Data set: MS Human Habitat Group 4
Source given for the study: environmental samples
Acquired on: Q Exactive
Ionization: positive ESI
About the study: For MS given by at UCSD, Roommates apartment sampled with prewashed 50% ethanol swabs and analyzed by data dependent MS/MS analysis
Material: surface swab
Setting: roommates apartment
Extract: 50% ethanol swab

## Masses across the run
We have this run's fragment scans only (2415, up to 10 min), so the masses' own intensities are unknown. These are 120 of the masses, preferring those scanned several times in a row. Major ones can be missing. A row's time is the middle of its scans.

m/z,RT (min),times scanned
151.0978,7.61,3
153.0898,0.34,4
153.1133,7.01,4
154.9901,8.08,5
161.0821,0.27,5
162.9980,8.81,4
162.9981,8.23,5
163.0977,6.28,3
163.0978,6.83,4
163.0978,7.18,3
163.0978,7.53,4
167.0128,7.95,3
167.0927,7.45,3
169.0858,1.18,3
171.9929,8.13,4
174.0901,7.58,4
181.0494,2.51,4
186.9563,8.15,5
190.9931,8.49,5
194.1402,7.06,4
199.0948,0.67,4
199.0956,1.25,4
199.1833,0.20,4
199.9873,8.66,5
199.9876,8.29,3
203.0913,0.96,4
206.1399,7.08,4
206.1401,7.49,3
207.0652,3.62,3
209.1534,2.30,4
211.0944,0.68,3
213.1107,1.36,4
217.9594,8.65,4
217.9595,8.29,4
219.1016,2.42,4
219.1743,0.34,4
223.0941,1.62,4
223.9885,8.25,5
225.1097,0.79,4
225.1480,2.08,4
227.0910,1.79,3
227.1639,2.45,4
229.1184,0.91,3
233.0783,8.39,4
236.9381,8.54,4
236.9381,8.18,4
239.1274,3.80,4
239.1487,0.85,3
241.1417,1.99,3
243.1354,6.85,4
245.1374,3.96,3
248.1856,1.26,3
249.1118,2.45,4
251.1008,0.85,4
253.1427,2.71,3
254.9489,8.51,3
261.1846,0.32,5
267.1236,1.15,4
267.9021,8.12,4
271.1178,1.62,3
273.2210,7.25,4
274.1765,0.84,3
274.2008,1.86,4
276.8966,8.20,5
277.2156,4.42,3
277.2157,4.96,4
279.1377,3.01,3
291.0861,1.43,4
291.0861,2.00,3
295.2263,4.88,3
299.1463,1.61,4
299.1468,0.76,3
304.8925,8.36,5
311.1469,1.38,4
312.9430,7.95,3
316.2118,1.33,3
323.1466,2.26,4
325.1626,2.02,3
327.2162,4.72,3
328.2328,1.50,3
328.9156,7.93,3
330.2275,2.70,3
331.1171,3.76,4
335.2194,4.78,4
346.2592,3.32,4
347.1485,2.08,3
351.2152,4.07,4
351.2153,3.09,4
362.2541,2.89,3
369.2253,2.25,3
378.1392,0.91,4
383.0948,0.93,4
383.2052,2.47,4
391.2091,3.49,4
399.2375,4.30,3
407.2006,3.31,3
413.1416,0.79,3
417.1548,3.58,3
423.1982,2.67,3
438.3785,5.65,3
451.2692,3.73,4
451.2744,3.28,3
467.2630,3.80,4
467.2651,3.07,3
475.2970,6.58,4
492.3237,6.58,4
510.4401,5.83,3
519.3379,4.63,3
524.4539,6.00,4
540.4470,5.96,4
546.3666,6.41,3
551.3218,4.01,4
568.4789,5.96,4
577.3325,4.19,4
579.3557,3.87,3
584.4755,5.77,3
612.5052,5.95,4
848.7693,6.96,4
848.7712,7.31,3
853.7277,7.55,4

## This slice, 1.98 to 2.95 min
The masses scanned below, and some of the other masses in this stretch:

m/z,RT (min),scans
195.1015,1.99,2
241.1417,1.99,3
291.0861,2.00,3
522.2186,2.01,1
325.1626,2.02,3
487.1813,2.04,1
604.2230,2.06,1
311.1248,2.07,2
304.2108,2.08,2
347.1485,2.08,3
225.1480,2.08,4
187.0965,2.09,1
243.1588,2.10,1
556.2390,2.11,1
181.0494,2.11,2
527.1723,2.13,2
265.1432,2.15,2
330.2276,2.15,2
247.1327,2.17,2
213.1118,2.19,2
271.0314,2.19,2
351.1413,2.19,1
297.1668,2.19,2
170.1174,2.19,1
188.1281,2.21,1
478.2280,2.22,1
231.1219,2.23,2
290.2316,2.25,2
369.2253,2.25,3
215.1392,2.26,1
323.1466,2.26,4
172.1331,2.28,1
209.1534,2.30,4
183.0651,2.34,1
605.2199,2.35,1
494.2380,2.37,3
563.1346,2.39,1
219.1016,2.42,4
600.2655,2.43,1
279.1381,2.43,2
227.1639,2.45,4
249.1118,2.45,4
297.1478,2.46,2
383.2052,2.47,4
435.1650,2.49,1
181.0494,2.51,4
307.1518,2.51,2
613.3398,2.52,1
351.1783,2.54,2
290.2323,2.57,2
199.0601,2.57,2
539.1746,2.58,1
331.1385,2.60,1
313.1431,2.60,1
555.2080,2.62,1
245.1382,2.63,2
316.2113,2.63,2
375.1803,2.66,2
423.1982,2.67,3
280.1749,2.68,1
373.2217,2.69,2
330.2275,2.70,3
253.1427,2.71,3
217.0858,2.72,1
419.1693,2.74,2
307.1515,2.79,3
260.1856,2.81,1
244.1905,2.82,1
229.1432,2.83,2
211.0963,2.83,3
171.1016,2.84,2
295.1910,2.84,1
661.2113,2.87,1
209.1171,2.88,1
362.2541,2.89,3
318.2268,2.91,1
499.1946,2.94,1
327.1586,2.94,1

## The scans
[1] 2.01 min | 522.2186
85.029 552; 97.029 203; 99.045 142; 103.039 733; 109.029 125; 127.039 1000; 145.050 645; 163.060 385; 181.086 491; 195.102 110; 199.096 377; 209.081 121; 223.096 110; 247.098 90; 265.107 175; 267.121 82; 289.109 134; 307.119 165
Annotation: Likely formula C22H32O13 ([M+NH4]+, ion C22H36NO13+). Confidence 0.99.
Assigned peaks:
265.107: C14H17O5+
247.098: C14H15O4+
223.096: C12H15O4+
209.081: C11H13O4+
199.096: C10H15O4+
195.102: C11H15O3+
181.086: C10H13O3+
163.060: C6H11O5+
145.050: C6H9O4+
127.039: C6H7O3+
109.029: C6H5O2+
103.039: C4H7O3+
99.045: C5H7O2+
97.029: C5H5O2+
85.029: C4H5O2+

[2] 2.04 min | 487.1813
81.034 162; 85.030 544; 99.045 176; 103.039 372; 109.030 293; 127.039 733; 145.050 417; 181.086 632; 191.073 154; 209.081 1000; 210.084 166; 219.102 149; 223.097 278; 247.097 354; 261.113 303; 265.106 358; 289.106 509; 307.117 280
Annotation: Appears at about the same time as scan 1, and the two masses fit one molecule, C22H32O13, as [M+NH4]+ there and [M+H-H2O]+ here. The ion is then C22H31O12+.
Assigned peaks:
307.117: C16H19O6+
289.106: C16H17O5+
265.106: C14H17O5+
261.113: C15H17O4+
247.097: C14H15O4+
223.097: C12H15O4+
219.102: C13H15O3+
209.081: C11H13O4+
181.086: C10H13O3+
145.050: C6H9O4+
127.039: C6H7O3+
103.039: C4H7O3+
99.045: C5H7O2+
81.034: C5H5O+

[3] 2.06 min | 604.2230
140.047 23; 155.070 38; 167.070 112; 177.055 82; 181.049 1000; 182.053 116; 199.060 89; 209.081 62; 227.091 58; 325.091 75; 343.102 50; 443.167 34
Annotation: Likely formula C26H34O15 ([M+NH4]+, ion C26H38NO15+). Confidence 1.00.
Assigned peaks:
343.102: C15H19O9+
325.091: C15H17O8+
227.091: C11H15O5+
209.081: C11H13O4+
199.060: C9H11O5+
181.049: C9H9O4+
177.055: C10H9O3+
167.070: C9H11O3+
Structure candidates for C26H34O15 [M+NH4]+, most likely first:
COc1cc(C(=O)OCC2OC(OC(CO)C(O)c3cc(OC)c(O)c(OC)c3)C(O)C(O)C2O)cc(OC)c1O, p=45%
COc1cc(C(=O)OCC2OC(Oc3c(OC)cc(C(O)C(O)CO)cc3OC)C(O)C(O)C2O)cc(OC)c1O (in silico), p=10%
other, p=45%

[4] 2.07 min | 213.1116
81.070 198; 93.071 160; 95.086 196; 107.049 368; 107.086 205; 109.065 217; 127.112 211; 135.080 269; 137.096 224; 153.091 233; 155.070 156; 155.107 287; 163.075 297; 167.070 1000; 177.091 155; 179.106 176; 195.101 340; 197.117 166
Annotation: The ion is C11H17O4+. Confidence 1.00.
Assigned peaks:
195.101: C11H15O3+ (H2O lost)
177.091: C11H13O2+ (2 H2O lost)
167.070: C9H11O3+ (C2H6O lost)
163.075: C10H11O2+
155.107: C9H15O2+ (C2H2O2 lost)
155.070: C8H11O3+ (C3H6O lost)
153.091: C9H13O2+ (C2H4O2 lost)
137.096: C9H13O+ (C2H4O3 lost)
127.112: C8H15O+ (C3H2O3 lost)
109.065: C7H9O+
107.086: C8H11+
107.049: C7H7O+
95.086: C7H11+
81.070: C6H9+

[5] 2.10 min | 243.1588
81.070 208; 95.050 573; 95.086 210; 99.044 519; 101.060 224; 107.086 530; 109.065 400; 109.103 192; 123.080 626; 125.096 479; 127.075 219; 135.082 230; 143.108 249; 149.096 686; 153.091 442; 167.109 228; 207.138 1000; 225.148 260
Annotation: The ion is C13H23O4+. Confidence 1.00.
Assigned peaks:
225.148: C13H21O3+ (H2O lost)
207.138: C13H19O2+ (2 H2O lost)
153.091: C9H13O2+ (C4H10O2 lost)
149.096: C10H13O+
127.075: C7H11O2+
109.065: C7H9O+
107.086: C8H11+
101.060: C5H9O2+
99.044: C5H7O2+
95.086: C7H11+
95.050: C6H7O+
81.070: C6H9+

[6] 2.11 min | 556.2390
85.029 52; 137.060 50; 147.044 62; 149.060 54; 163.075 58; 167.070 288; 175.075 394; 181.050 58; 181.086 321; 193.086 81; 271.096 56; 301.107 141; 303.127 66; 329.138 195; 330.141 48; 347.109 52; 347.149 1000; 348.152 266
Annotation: Likely formula C26H34O12 ([M+NH4]+, ion C26H38NO12+). Confidence 1.00.
Assigned peaks:
347.149: C19H23O6+
329.138: C19H21O5+
301.107: C17H17O5+
271.096: C16H15O4+
193.086: C11H13O3+
181.086: C10H13O3+
181.050: C9H9O4+
175.075: C11H11O2+
167.070: C9H11O3+
163.075: C10H11O2+
149.060: C9H9O2+
147.044: C9H7O2+
137.060: C8H9O2+
85.029: C4H5O2+

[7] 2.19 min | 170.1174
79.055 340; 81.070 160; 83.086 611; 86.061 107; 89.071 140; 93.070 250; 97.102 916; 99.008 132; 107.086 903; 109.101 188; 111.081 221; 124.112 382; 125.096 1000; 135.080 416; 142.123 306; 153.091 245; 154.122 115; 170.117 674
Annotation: The ion is C9H16NO2+. Confidence 1.00.
Assigned peaks:
170.117: C9H16NO2+ (precursor)
153.091: C9H13O2+ (NH3 lost)
142.123: C8H16NO+ (CO lost)
124.112: C8H14N+ (CH2O2 lost)
111.081: C7H11O+ (C2H5NO lost)
109.101: C8H13+ (CH3NO2 lost)
107.086: C8H11+ (CH5NO2 lost)
97.102: C7H13+ (C2H3NO2 lost)
93.070: C7H9+ (C2H7NO2 lost)
86.061: C4H8NO+ (C5H8O lost)
83.086: C6H11+ (C3H5NO2 lost)
81.070: C6H9+ (C3H7NO2 lost)
79.055: C6H7+ (C3H9NO2 lost)

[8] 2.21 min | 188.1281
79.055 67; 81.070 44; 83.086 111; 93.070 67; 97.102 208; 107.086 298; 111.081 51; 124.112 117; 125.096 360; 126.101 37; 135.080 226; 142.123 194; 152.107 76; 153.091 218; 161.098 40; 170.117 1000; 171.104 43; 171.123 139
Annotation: Tentatively 9-amino-9-oxononanoic acid, NC(=O)CCCCCCCC(=O)O (C9H17NO3, [M+H]+). Confidence 0.52.
Assigned peaks:
170.117: C9H16NO2+ (H2O lost)
153.091: C9H13O2+ (H2O + NH3 lost)
152.107: C9H14NO+ (2 H2O lost)
142.123: C8H16NO+ (CH2O2 lost)
124.112: C8H14N+ (CH2O2 + H2O lost)
111.081: C7H11O+ (C2H7NO2 lost)
107.086: C8H11+
97.102: C7H13+ (C2H5NO3 lost)
93.070: C7H9+
83.086: C6H11+
81.070: C6H9+
79.055: C6H7+
Structure candidates for C9H17NO3 [M+H]+, most likely first:
9-amino-9-oxononanoic acid, NC(=O)CCCCCCCC(=O)O, p=52%
8-amino-7-oxononanoic acid, CC(N)C(=O)CCCCCC(=O)O, p=7%
8-amino-2-methyl-8-oxooctanoic acid, CC(CCCCCC(N)=O)C(=O)O, p=5%
other, p=36%

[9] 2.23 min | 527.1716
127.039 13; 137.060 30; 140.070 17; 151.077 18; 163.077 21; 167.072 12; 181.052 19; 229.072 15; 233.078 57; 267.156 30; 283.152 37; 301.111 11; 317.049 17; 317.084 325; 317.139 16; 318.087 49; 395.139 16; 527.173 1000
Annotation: Likely formula C22H32O13 ([M+Na]+, ion C22H32NaO13+). Confidence 0.98.
Assigned peaks:
527.173: C22H32NaO13+ (precursor)
317.139: C18H21O5+
317.084: C11H18NaO9+
317.049: C12H13O10+
283.152: C13H24NaO5+
267.156: C13H24NaO4+
233.078: C11H14NaO4+
137.060: C8H9O2+
Structure candidates for C22H32O13 [M+Na]+, most likely first:
COc1cc(C=CCO)cc(OC)c1OC1OC(COC2OCC(O)(CO)C2O)C(O)C(O)C1O, p=18%
other, p=82%

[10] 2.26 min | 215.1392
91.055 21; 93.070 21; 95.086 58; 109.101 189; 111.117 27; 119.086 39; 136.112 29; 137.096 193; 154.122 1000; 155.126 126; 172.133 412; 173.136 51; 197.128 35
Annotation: Likely formula C10H18N2O3 ([M+H]+, ion C10H19N2O3+). Confidence 0.95.
Assigned peaks:
172.133: C9H18NO2+ (HNCO lost)
154.122: C9H16NO+ (CH3NO2 lost)
137.096: C9H13O+ (CH6N2O2 lost)
109.101: C8H13+
95.086: C7H11+
Structure candidates for C10H18N2O3 [M+H]+, most likely first:
Dethiobiotin, CC1NC(=O)NC1CCCCCC(=O)O, p=39%
2-[1-[(carbamoylamino)methyl]cyclohexyl]acetic acid, NC(=O)NCC1(CC(=O)O)CCCCC1, p=4%
other, p=57%

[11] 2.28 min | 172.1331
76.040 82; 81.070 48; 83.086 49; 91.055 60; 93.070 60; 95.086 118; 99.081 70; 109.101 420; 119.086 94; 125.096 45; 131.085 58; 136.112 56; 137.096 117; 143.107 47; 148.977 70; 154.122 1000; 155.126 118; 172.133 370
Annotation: The ion is C9H18NO2+. Confidence 1.00.
Assigned peaks:
172.133: C9H18NO2+ (precursor)
154.122: C9H16NO+ (H2O lost)
143.107: C8H15O2+ (CH3N lost)
137.096: C9H13O+ (H2O + NH3 lost)
136.112: C9H14N+ (2 H2O lost)
119.086: C9H11+ (2 H2O + NH3 lost)
109.101: C8H13+ (CH5NO2 lost)
99.081: C6H11O+ (C3H7NO lost)
95.086: C7H11+ (C2H7NO2 lost)
93.070: C7H9+
91.055: C7H7+
83.086: C6H11+ (C3H7NO2 lost)
81.070: C6H9+ (C3H9NO2 lost)
76.040: C2H6NO2+ (C7H12 lost)

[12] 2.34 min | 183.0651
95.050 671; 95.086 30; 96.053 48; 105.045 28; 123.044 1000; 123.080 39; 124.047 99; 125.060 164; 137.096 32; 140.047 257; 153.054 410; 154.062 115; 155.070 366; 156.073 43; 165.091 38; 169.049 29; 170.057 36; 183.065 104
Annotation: Likely formula C9H10O4 ([M+H]+, ion C9H11O4+). Confidence 0.98.
Assigned peaks:
183.065: C9H11O4+ (precursor)
155.070: C8H11O3+ (CO lost)
154.062: C8H10O3+•
153.054: C8H9O3+ (CH2O lost)
140.047: C7H8O3+•
125.060: C7H9O2+ (C2H2O2 lost)
123.044: C7H7O2+ (C2H4O2 lost)
95.050: C6H7O+ (C3H4O3 lost)
Structure candidates for C9H10O4 [M+H]+, most likely first:
Syringaldehyde, COc1cc(C=O)cc(OC)c1O, p=29%
5-hydroxy-2,4-dimethoxybenzaldehyde, COc1cc(OC)c(C=O)cc1O, p=3%
4-hydroxy-2,5-dimethoxybenzaldehyde, COc1cc(C=O)c(OC)cc1O, p=3%
other, p=65%

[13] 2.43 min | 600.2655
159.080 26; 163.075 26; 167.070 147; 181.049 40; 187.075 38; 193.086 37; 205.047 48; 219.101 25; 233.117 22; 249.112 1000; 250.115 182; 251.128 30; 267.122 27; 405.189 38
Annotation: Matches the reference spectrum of Lyoniresinol 9'-glucoside. Formula C28H38O13, ion [M+NH4]+, structure COc1cc(C2c3c(cc(OC)c(O)c3OC)CC(CO)C2COC2OC(CO)C(O)C(O)C2O)cc(OC)c1O. Ambiguous: COc1cc(C2c3cc(OC)c(OC4OC(CO)C(O)C(O)C4O)c(OC)c3CC(CO)C2CO)cc(OC)c1O fits too.
Assigned peaks:
267.122: C14H19O5+
251.128: C14H19O4+
249.112: C14H17O4+
233.117: C14H17O3+
219.101: C13H15O3+
187.075: C12H11O2+
167.070: C9H11O3+
159.080: C11H11O+

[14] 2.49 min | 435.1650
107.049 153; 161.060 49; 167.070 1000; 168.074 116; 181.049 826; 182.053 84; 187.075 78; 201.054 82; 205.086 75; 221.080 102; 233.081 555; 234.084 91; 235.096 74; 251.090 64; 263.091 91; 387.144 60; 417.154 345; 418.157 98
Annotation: Likely formula C22H26O9 ([M+H]+, ion C22H27O9+). Confidence 0.99.
Assigned peaks:
417.154: C22H25O8+ (H2O lost)
387.144: C21H23O7+ (CH4O2 lost)
263.091: C14H15O5+
235.096: C13H15O4+
233.081: C13H13O4+
221.080: C12H13O4+
205.086: C12H13O3+
201.054: C12H9O3+
187.075: C12H11O2+
181.049: C9H9O4+
167.070: C9H11O3+
161.060: C10H9O2+
107.049: C7H7O+
Structure candidates for C22H26O9 [M+H]+, most likely first:
Ciwujiatone, COc1cc(C(=O)C2COC(c3cc(OC)c(O)c(OC)c3)C2CO)cc(OC)c1O, p=45%
COc1cc(C2OCC3C2COC3(O)c2cc(OC)c(O)c(OC)c2)cc(OC)c1O (in silico), p=3%
other, p=52%

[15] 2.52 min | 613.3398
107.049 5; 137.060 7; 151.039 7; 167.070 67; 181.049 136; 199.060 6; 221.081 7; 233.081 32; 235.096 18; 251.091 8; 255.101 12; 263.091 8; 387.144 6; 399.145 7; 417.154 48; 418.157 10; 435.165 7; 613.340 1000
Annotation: HO-PEG13-OH, OCCOCCOCCOCCOCCOCCOCCOCCOCCOCCOCCOCCOCCO; C26H54O14, [M+Na]+. No standard was run. This ion alone may not settle the call. Confidence 0.91.
Assigned peaks:
613.340: C26H54NaO14+ (precursor)
263.091: C14H15O5+
255.101: C16H15O3+
251.091: C13H15O5+
235.096: C13H15O4+
233.081: C13H13O4+
221.081: C12H13O4+
199.060: C9H11O5+
181.049: C9H9O4+
167.070: C9H11O3+
151.039: C8H7O3+
137.060: C8H9O2+
107.049: C7H7O+

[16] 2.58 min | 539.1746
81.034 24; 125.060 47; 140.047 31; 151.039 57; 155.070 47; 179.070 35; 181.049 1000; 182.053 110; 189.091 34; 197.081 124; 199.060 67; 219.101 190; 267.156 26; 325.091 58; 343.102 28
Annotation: Likely formula C25H30O13 ([M+H]+, ion C25H31O13+). Confidence 0.99. Class: Tannins.
Assigned peaks:
325.091: C15H17O8+
219.101: C13H15O3+
199.060: C9H11O5+
197.081: C10H13O4+
181.049: C9H9O4+
155.070: C8H11O3+
151.039: C8H7O3+
125.060: C7H9O2+
Structure candidates for C25H30O13 [M+H]+, most likely first:
COc1cc(C(=O)CCO)ccc1OC1OC(COC(=O)c2cc(OC)c(O)c(OC)c2)C(O)C(O)C1O (in silico), p=9%
COc1cc(C(=O)CCOC2OC(COC(=O)c3cc(OC)c(O)c(OC)c3)C(O)C(O)C2O)ccc1O (in silico), p=3%
other, p=88%

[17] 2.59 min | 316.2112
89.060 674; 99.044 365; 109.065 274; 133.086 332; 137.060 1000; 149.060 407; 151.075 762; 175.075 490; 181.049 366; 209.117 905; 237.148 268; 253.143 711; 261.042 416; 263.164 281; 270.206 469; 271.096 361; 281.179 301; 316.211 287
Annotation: The ion is C16H30NO5+. Confidence 0.94.
Assigned peaks:
316.211: C16H30NO5+ (precursor)
270.206: C15H28NO3+ (CH2O2 lost)
263.164: C16H23O3+ (2 H2O + NH3 lost)
253.143: C14H21O4+
237.148: C14H21O3+
151.075: C9H11O2+
149.060: C9H9O2+
137.060: C8H9O2+
133.086: C6H13O3+
109.065: C7H9O+
99.044: C5H7O2+
89.060: C4H9O2+

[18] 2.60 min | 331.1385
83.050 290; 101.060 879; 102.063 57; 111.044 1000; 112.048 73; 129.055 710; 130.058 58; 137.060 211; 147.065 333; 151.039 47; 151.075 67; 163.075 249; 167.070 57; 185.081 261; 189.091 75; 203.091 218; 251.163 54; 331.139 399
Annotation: Best ion formula, uncertain: C15H23O8+. Confidence 0.59.
Assigned peaks:
331.139: C15H23O8+ (precursor)
203.091: C9H15O5+
189.091: C12H13O2+
185.081: C9H13O4+
167.070: C9H11O3+
163.075: C10H11O2+
151.075: C9H11O2+
151.039: C8H7O3+
147.065: C6H11O4+
137.060: C8H9O2+
129.055: C6H9O3+
111.044: C6H7O2+
101.060: C5H9O2+
83.050: C5H7O+

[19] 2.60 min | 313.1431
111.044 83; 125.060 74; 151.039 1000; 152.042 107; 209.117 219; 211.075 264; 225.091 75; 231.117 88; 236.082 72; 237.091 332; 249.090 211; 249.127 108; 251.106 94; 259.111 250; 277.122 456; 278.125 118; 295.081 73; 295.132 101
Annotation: The ion is C19H21O4+. Confidence 0.98.
Assigned peaks:
295.132: C19H19O3+ (H2O lost)
277.122: C19H17O2+ (2 H2O lost)
259.111: C19H15O+ (3 H2O lost)
251.106: C17H15O2+ (C2H6O2 lost)
249.127: C18H17O+ (CH2O2 + H2O lost)
249.090: C17H13O2+
237.091: C16H13O2+ (C3H8O2 lost)
231.117: C18H15+
225.091: C15H13O2+ (C4H8O2 lost)
211.075: C14H11O2+
209.117: C12H17O3+
151.039: C8H7O3+
125.060: C7H9O2+
111.044: C6H7O2+

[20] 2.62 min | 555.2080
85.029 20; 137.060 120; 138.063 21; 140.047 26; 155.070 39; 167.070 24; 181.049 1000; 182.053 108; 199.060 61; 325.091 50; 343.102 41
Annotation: Likely formula C26H34O13 ([M+H]+, ion C26H35O13+). Confidence 0.99.
Assigned peaks:
343.102: C15H19O9+
325.091: C15H17O8+
199.060: C9H11O5+
181.049: C9H9O4+
137.060: C8H9O2+
Structure candidates for C26H34O13 [M+H]+, most likely first:
COc1cc(C(=O)OCC2OC(Oc3c(OC)cc(CCCO)cc3OC)C(O)C(O)C2O)cc(OC)c1O (in silico), p=12%
other, p=88%

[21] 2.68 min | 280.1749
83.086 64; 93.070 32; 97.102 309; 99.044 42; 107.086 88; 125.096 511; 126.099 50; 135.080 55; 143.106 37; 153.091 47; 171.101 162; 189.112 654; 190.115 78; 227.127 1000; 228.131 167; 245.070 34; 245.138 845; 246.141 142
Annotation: Likely formula C12H22O6 ([M+NH4]+, ion C12H26NO6+). Confidence 0.99.
Assigned peaks:
245.138: C12H21O5+ (H2O + NH3 lost)
227.127: C12H19O4+ (2 H2O + NH3 lost)
189.112: C9H17O4+ (C3H9NO2 lost)
171.101: C9H15O3+
153.091: C9H13O2+
107.086: C8H11+
99.044: C5H7O2+
97.102: C7H13+
83.086: C6H11+

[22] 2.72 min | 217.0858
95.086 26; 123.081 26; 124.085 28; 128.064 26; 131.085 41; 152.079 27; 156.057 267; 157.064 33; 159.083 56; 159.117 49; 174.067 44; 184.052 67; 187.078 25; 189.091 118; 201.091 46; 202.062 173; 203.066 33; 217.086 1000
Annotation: The ion is C13H13O3+. Confidence 1.00.
Assigned peaks:
217.086: C13H13O3+ (precursor)
202.062: C12H10O3+•
189.091: C12H13O2+ (CO lost)
184.052: C12H8O2+•
174.067: C11H10O2+•
157.064: C11H9O+ (C2H4O2 lost)
156.057: C11H8O+•
131.085: C10H11+ (C3H2O3 lost)

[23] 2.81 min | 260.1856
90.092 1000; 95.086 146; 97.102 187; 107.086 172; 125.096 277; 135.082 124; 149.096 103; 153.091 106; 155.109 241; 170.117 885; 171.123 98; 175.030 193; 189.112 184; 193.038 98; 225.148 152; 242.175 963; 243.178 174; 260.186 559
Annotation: The ion is C13H26NO4+. Confidence 1.00.
Assigned peaks:
260.186: C13H26NO4+ (precursor)
242.175: C13H24NO3+ (H2O lost)
225.148: C13H21O3+ (H2O + NH3 lost)
189.112: C9H17O4+ (C4H9N lost)
170.117: C9H16NO2+ (C4H10O2 lost)
149.096: C10H13O+
107.086: C8H11+
97.102: C7H13+
95.086: C7H11+
90.092: C4H12NO+

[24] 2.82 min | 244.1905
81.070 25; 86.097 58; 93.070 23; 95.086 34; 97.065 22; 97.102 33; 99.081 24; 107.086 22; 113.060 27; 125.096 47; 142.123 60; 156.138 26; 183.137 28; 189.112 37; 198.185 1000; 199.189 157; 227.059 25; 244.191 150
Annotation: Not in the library, but it fragments like a known compound (CCC=CCCCNC(C(=O)O)C(C)C) offset by +30.0106 = +CH2O. Formula C13H25NO3, [M+H]+. The formula is firmer than the structure.
Assigned peaks:
244.191: C13H26NO3+ (precursor)
198.185: C12H24NO+ (CH2O2 lost)
156.138: C9H18NO+ (C4H8O2 lost)
99.081: C6H11O+
97.102: C7H13+
95.086: C7H11+
86.097: C5H12N+

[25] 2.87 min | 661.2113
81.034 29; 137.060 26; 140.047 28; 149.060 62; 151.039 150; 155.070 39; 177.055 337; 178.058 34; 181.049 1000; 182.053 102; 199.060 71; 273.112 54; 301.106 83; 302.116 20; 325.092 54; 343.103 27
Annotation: The ion is C32H37O15+. Confidence 0.98.
Assigned peaks:
325.092: C15H17O8+
301.106: C17H17O5+
273.112: C16H17O4+
199.060: C9H11O5+
181.049: C9H9O4+
177.055: C10H9O3+
151.039: C8H7O3+
149.060: C9H9O2+

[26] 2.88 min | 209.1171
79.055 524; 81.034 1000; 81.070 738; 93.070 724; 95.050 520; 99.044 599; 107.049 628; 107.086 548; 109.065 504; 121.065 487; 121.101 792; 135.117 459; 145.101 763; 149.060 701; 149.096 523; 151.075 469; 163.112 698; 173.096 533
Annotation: The ion is C12H17O3+. Confidence 1.00.
Assigned peaks:
173.096: C12H13O+ (2 H2O lost)
163.112: C11H15O+ (CH2O2 lost)
151.075: C9H11O2+ (C3H6O lost)
149.096: C10H13O+ (C2H4O2 lost)
149.060: C9H9O2+ (C3H8O lost)
145.101: C11H13+ (CH2O2 + H2O lost)
135.117: C10H15+ (C2H2O3 lost)
121.065: C8H9O+ (C4H8O2 lost)
109.065: C7H9O+
107.086: C8H11+
107.049: C7H7O+
99.044: C5H7O2+
95.050: C6H7O+
93.070: C7H9+
81.070: C6H9+
81.034: C5H5O+
79.055: C6H7+

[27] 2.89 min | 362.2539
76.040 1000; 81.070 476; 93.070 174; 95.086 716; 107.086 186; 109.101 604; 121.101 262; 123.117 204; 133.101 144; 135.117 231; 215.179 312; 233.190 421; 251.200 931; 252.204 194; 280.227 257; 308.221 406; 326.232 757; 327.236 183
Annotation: Likely formula C18H35NO6 ([M+H]+, ion C18H36NO6+). Confidence 0.99.
Assigned peaks:
326.232: C18H32NO4+ (2 H2O lost)
308.221: C18H30NO3+ (3 H2O lost)
280.227: C17H30NO2+
251.200: C16H27O2+
233.190: C16H25O+
215.179: C16H23+
135.117: C10H15+
133.101: C10H13+
123.117: C9H15+
109.101: C8H13+
107.086: C8H11+
95.086: C7H11+
93.070: C7H9+
81.070: C6H9+
76.040: C2H6NO2+
Structure candidates for C18H35NO6 [M+H]+, most likely first:
O=C(O)CNC(=O)CCCCCCCC(O)C(O)CCCCCCO (in silico), p=16%
other, p=84%

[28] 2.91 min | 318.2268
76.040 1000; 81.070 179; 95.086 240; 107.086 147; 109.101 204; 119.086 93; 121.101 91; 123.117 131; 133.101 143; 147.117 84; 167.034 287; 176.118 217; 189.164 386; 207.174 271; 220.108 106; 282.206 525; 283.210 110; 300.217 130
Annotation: Likely formula C16H31NO5 ([M+H]+, ion C16H32NO5+). Confidence 0.96.
Assigned peaks:
300.217: C16H30NO4+ (H2O lost)
282.206: C16H28NO3+ (2 H2O lost)
207.174: C14H23O+
189.164: C14H21+
147.117: C11H15+
133.101: C10H13+
123.117: C9H15+
119.086: C9H11+
109.101: C8H13+
107.086: C8H11+
95.086: C7H11+
81.070: C6H9+
76.040: C2H6NO2+

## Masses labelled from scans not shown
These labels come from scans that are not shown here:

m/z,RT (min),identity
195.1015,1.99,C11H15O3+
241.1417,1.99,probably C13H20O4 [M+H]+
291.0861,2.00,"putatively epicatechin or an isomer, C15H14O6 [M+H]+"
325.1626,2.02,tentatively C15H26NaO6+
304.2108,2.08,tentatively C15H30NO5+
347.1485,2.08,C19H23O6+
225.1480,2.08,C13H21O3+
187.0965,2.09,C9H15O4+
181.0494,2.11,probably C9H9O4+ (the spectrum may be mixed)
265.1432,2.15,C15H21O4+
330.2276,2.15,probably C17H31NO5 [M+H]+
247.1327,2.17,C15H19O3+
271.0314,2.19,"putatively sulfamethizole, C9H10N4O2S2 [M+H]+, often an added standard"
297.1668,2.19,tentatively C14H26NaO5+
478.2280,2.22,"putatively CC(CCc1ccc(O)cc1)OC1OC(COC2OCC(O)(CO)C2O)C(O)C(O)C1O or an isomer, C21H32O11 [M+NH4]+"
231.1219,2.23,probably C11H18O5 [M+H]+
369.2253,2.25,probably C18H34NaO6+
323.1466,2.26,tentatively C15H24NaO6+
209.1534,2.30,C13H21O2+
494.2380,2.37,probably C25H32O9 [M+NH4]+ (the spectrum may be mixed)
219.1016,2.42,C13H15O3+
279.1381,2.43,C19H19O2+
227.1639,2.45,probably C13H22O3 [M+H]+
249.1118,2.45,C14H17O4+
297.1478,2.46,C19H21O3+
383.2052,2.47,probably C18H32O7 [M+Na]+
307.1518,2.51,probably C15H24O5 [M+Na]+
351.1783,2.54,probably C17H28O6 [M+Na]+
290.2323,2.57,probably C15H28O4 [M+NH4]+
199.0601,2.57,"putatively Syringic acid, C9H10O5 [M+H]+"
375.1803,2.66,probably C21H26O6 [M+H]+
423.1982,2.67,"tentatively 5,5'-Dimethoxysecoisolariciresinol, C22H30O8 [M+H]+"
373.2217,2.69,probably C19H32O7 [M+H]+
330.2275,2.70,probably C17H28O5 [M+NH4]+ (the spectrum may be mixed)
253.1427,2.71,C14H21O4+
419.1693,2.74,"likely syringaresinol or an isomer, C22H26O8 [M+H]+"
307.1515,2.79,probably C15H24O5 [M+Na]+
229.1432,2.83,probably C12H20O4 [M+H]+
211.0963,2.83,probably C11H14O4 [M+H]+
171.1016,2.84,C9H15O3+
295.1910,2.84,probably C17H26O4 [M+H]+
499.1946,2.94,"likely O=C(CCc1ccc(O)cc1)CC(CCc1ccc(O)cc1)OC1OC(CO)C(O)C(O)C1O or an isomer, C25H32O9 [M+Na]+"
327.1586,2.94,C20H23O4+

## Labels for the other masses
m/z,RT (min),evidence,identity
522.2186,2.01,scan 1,probably C22H32O13 [M+NH4]+
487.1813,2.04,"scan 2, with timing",probably [M+H-H2O]+ of the molecule that gives 522.2186 (C22H32O13)
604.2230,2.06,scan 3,probably C26H34O15 [M+NH4]+
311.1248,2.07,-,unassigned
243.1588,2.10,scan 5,C13H23O4+
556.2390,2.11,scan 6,probably C26H34O12 [M+NH4]+
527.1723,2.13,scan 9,probably C22H32O13 [M+Na]+
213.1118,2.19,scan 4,C11H17O4+
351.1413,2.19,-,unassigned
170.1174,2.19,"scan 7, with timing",probably [M+H-H2O]+ of the molecule that gives 188.1281 (tentatively 9-amino-9-oxononanoic acid)
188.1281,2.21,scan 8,"tentatively 9-amino-9-oxononanoic acid, C9H17NO3 [M+H]+"
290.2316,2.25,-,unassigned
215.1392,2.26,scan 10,probably C10H18N2O3 [M+H]+
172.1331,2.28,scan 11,C9H18NO2+
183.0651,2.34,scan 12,probably C9H10O4 [M+H]+
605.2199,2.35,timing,probably [M+Na]+ of the molecule that gives 600.2655 (putatively Lyoniresinol 9'-glucoside or an isomer)
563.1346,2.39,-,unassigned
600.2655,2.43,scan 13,"putatively Lyoniresinol 9'-glucoside or an isomer, C28H38O13 [M+NH4]+"
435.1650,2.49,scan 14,probably C22H26O9 [M+H]+
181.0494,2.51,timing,probably [M+H-H2O]+ of the molecule that gives 199.0601 (putatively Syringic acid)
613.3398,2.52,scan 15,"likely HO-PEG13-OH, C26H54O14 [M+Na]+, usually a lab contaminant"
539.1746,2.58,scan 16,probably C25H30O13 [M+H]+
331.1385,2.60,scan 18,tentatively C15H23O8+
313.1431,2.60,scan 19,C19H21O4+
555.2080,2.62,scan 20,probably C26H34O13 [M+H]+
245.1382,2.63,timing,probably [M+H-H2O]+ of the molecule that gives 280.1749 (C12H22O6)
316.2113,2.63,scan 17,C16H30NO5+
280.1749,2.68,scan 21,probably C12H22O6 [M+NH4]+
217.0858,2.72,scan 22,C13H13O3+
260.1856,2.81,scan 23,C13H26NO4+
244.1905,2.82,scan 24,probably C13H25NO3 [M+H]+
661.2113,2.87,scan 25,C32H37O15+
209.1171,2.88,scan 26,C12H17O3+
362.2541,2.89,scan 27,probably C18H35NO6 [M+H]+
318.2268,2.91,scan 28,probably C16H31NO5 [M+H]+

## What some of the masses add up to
- At 2.01 min, 2 masses probably come from one molecule, C22H32O13: 522.2186 [M+NH4]+ and 487.1813 [M+H-H2O]+.
- At 2.21 min, 2 masses probably come from one molecule, tentatively 9-amino-9-oxononanoic acid (C9H17NO3): 188.1281 [M+H]+ and 170.1174 [M+H-H2O]+.
- At 2.43 min, 2 masses probably come from one molecule, putatively Lyoniresinol 9'-glucoside or an isomer (C28H38O13): 600.2655 [M+NH4]+ and 605.2199 [M+Na]+.
- At 2.57 min, 2 masses probably come from one molecule, putatively Syringic acid (C9H10O5): 199.0601 [M+H]+ and 181.0494 [M+H-H2O]+.
- At 2.68 min, 2 masses probably come from one molecule, C12H22O6: 280.1749 [M+NH4]+ and 245.1382 [M+H-H2O]+.